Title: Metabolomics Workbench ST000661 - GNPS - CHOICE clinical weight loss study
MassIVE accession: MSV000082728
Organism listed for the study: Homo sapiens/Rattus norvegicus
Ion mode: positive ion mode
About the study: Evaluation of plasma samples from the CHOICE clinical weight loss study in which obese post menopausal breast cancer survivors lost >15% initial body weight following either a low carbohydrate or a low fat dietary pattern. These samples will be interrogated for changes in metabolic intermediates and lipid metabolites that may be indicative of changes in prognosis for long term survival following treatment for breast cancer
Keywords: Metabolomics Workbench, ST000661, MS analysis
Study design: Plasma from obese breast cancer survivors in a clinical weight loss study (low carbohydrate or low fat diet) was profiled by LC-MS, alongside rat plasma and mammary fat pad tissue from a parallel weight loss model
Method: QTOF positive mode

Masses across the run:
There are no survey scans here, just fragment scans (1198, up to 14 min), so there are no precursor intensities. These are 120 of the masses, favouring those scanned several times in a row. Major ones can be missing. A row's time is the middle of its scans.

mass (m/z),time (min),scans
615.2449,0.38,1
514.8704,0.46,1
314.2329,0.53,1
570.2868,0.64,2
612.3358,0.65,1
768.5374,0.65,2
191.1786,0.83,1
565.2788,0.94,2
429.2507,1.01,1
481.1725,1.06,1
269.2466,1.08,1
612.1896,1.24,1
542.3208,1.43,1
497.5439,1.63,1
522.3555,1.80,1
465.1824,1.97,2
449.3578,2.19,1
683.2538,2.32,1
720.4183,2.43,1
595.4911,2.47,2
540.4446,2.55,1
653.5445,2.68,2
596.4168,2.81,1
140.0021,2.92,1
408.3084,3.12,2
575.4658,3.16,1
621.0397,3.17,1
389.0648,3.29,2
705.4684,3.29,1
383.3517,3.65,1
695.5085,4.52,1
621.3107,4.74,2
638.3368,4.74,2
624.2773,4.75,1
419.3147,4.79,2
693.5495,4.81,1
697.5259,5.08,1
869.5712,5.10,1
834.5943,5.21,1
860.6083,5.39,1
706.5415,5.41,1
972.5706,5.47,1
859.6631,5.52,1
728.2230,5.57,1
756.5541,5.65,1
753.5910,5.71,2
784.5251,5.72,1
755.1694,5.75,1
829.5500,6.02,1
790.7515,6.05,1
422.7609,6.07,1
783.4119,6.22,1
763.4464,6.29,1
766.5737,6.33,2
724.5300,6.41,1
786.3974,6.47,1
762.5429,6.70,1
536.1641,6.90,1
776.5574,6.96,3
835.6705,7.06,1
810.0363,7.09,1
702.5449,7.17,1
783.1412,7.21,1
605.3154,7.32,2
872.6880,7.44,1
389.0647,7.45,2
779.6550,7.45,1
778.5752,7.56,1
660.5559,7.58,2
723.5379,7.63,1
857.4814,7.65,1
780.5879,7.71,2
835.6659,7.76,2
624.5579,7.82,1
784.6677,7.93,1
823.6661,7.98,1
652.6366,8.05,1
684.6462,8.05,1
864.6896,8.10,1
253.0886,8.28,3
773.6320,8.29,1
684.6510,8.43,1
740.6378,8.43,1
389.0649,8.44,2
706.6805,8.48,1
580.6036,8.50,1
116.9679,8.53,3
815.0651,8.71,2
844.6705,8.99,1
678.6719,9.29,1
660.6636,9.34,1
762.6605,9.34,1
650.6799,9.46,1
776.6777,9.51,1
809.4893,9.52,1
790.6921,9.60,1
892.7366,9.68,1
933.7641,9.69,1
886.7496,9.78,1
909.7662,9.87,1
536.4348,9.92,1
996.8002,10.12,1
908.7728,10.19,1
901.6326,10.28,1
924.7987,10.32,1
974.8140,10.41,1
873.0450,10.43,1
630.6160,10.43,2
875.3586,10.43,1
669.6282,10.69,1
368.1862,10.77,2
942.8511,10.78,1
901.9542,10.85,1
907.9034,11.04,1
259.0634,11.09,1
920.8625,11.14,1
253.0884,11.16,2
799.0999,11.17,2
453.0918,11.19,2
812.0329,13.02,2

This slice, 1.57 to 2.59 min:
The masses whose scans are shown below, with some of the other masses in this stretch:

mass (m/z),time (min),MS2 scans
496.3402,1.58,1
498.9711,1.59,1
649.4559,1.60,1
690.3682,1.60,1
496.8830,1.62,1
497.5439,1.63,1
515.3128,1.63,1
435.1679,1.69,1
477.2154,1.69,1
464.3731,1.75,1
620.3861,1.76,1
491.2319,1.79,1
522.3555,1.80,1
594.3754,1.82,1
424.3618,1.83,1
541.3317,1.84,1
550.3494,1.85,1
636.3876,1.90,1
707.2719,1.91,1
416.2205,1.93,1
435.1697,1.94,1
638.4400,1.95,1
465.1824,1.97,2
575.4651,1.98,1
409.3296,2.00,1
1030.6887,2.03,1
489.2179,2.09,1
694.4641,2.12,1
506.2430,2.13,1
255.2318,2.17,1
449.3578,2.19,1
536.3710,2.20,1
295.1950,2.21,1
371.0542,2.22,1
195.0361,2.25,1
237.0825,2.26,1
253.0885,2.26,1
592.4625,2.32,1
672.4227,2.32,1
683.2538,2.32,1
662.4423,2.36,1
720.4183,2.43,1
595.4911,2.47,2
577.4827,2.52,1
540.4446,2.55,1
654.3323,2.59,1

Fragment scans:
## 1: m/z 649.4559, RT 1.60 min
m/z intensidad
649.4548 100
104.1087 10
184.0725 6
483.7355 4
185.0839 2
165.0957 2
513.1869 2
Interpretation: Best ion formula, uncertain: C33H66N2O8P+.

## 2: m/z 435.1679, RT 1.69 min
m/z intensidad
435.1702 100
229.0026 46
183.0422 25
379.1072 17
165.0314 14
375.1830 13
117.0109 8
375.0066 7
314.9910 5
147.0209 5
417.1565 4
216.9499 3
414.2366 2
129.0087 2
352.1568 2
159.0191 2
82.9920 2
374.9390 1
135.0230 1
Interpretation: Likely formula C19H32O7P2 ([M+H]+, ion C19H33O7P2+).
Peak formulas, by exact mass: 435.1702: C19H33O7P2+ precursor; 379.1072: C15H25O7P2+ (loss of C4H8); 229.0026: C5H11O6P2+; 165.0314: C5H10O4P+; 147.0209: C5H8O3P+
Ranked candidates for C19H32O7P2 [M+H]+: CC(C)(C)c1ccc(OP2OCC(CO)(COP(O)O)CO2)c(C(C)(C)C)c1 (in silico) (0.18); not listed (0.82)

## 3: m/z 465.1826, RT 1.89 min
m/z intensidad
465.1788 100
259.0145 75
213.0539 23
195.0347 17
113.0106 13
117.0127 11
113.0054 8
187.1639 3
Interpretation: Tentative formulas, best first: C26H29N2O4S+ 0.08. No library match.

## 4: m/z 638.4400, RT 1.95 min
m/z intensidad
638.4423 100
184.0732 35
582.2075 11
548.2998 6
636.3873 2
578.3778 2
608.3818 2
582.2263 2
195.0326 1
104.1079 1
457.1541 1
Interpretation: Likely the lipid PS O-26:0 (C32H64NO9P, [M+H]+). A better scan would help confirm this.
Peak formulas, by exact mass: 638.4423: C32H65NO9P+ precursor; 184.0732: C5H15NO4P+

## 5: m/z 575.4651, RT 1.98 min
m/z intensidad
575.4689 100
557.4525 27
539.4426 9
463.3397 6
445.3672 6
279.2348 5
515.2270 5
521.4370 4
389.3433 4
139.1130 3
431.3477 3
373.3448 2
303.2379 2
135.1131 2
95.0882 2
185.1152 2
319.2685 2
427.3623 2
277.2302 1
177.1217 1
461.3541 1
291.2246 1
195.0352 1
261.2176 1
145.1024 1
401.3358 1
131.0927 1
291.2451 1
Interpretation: Best ion formula, uncertain: C36H63O5+. A better scan would help confirm this.

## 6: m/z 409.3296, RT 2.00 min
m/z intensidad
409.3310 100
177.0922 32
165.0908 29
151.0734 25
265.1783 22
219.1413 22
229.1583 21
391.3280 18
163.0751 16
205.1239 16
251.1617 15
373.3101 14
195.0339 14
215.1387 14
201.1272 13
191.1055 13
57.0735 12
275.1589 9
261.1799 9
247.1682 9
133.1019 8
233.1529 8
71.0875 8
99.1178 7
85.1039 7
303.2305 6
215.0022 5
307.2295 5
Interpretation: Best ion formula, uncertain: C25H45O4+. A better scan would help confirm this.

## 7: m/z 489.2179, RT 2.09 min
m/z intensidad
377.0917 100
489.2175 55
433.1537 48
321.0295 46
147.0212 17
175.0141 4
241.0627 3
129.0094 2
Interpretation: Best ion formula, uncertain: C23H39O7P2+. This ion alone may not settle the call.
Peak formulas, by exact mass: 489.2175: C23H39O7P2+ precursor; 433.1537: C19H31O7P2+ (loss of C4H8); 377.0917: C15H23O7P2+; 321.0295: C11H15O7P2+; 147.0212: C5H8O3P+

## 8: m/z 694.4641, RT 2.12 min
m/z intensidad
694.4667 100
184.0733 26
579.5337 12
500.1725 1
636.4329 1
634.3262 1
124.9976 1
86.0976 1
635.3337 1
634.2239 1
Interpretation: Best ion formula, uncertain: C35H69NO10P+.
Peak formulas, by exact mass: 694.4667: C35H69NO10P+ precursor; 184.0733: C5H15NO4P+

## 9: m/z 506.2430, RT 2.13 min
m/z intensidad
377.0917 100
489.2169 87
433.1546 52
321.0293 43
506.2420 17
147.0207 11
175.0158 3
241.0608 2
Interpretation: Likely formula C23H38O7P2 ([M+NH4]+, ion C23H42NO7P2+).
Peak formulas, by exact mass: 506.2420: C23H42NO7P2+ precursor; 489.2169: C23H39O7P2+ (loss of NH3); 433.1546: C19H31O7P2+ (loss of C4H11N); 377.0917: C15H23O7P2+; 321.0293: C11H15O7P2+; 147.0207: C5H8O3P+
Ranked candidates for C23H38O7P2 [M+NH4]+: CC(C)(C)c1cc(C(C)(C)C)c(OP2OCC3(CO2)COP(=O)(O)OC3)c(C(C)(C)C)c1 (in silico) (0.18); not listed (0.82)

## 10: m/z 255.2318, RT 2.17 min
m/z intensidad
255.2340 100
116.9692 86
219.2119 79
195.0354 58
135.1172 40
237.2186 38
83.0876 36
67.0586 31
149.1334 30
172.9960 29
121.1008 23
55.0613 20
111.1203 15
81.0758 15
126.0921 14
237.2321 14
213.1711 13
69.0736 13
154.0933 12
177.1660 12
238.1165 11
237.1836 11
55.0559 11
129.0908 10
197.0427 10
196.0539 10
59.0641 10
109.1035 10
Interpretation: Losses from the precursor: 2 H2O to 219.2119. No formula scored well. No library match.

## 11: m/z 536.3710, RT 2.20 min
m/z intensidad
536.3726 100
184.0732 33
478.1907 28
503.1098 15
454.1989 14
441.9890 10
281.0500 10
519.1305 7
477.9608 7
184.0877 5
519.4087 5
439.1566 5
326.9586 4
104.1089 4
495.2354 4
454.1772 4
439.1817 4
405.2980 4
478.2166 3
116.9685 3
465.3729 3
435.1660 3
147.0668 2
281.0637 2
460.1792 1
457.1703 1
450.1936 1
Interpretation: A weak lead: LPC 19:1, C27H54NO7P, [M+H]+.

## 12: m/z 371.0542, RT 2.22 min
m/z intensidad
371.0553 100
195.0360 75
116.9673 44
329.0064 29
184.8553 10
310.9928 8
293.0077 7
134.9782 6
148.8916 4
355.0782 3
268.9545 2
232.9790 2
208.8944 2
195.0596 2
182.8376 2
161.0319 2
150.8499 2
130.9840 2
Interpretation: Likely metal adduct ion.

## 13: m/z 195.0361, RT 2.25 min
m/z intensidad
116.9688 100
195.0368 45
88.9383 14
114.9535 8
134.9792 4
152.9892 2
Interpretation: Likely inorganic or metal-containing ion.

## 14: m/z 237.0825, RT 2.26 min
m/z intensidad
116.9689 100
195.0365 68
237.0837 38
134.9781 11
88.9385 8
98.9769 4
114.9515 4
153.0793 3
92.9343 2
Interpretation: Likely inorganic or metal-containing ion.

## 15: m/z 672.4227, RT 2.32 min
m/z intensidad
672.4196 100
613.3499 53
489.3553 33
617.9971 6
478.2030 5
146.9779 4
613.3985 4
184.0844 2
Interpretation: Best ion formula, uncertain: C33H64NNaO9P+.
Peak formulas, by exact mass: 672.4196: C33H64NNaO9P+ precursor; 613.3499: C30H55NaO9P+ (loss of C3H9N)

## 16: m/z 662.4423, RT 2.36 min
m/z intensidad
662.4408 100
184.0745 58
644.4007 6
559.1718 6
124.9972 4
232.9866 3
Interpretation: Best ion formula, uncertain: C34H65NO9P+. A better scan would help confirm this.
Peak formulas, by exact mass: 662.4408: C34H65NO9P+ precursor; 184.0745: C5H15NO4P+

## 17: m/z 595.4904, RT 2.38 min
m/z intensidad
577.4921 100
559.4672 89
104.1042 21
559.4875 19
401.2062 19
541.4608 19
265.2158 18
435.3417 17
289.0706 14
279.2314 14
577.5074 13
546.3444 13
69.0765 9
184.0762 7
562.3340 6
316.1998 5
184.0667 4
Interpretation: Best ion formula, uncertain: C36H67O6+. A better scan would help confirm this.

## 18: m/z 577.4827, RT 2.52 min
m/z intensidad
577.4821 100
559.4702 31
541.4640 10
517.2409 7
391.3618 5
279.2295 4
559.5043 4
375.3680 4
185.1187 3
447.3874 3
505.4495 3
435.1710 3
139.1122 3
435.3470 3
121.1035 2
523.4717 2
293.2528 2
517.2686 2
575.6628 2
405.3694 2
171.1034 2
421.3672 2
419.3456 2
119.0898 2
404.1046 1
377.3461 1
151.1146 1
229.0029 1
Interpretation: Likely formula C36H64O5 ([M+H]+, ion C36H65O5+).
Peak formulas, by exact mass: 577.4821: C36H65O5+ precursor; 559.4702: C36H63O4+ (loss of H2O); 541.4640: C36H61O3+ (loss of 2 H2O); 523.4717: C33H63O4+ (loss of C3H2O); 435.3470: C27H47O4+; 421.3672: C27H49O3+; 139.1122: C9H15O+

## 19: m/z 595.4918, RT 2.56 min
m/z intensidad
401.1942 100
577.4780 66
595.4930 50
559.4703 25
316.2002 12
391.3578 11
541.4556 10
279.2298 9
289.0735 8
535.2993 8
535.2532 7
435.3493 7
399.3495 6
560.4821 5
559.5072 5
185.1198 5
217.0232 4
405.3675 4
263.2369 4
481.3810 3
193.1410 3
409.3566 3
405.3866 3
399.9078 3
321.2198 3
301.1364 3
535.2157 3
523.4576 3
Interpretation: Composition C36H67O6+; not identified further. A better scan would help confirm this.

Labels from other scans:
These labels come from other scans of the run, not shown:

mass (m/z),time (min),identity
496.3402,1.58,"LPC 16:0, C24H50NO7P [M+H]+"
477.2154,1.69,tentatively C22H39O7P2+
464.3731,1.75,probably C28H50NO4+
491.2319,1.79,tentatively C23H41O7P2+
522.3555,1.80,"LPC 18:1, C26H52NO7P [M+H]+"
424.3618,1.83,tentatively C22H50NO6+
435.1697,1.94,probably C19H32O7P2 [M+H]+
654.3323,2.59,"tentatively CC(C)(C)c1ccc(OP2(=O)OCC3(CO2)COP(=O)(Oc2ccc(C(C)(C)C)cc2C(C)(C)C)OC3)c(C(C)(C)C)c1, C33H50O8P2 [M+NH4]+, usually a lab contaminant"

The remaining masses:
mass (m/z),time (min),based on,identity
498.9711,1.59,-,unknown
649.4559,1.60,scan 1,tentatively C33H66N2O8P+
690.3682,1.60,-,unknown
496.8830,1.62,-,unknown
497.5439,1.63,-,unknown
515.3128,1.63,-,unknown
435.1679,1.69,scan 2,probably C19H32O7P2 [M+H]+
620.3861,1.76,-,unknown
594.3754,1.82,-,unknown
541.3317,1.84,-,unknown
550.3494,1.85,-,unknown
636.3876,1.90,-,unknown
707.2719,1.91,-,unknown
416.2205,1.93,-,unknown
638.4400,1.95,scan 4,"likely PS O-26:0, C32H64NO9P [M+H]+"
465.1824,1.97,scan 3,unknown
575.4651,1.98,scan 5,tentatively C36H63O5+
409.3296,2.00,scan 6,tentatively C25H45O4+
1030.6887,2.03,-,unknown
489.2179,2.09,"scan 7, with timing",probably [M+H]+ of the molecule that gives 506.2430 (C23H38O7P2)
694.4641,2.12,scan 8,tentatively C35H69NO10P+
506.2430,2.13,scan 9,probably C23H38O7P2 [M+NH4]+
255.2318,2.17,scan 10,unknown
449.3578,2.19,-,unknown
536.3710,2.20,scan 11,"tentatively LPC 19:1, C27H54NO7P [M+H]+"
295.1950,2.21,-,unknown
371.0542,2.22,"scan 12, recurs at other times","probably a metal adduct ion (perhaps background, or a peak's tail)"
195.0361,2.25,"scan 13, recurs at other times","probably an inorganic or metal-containing ion (perhaps background, or a peak's tail)"
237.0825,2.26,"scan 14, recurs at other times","probably an inorganic or metal-containing ion (perhaps background, or a peak's tail)"
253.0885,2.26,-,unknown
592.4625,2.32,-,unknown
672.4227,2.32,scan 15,tentatively C33H64NNaO9P+
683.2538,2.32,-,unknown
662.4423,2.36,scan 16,tentatively C34H65NO9P+
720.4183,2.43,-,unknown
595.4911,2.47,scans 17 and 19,tentatively C36H67O6+
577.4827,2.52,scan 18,probably C36H64O5 [M+H]+
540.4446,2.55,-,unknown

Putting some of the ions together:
- At 2.13 min, 2 masses probably come from one molecule, C23H38O7P2: 506.2430 [M+NH4]+ and 489.2179 [M+H]+.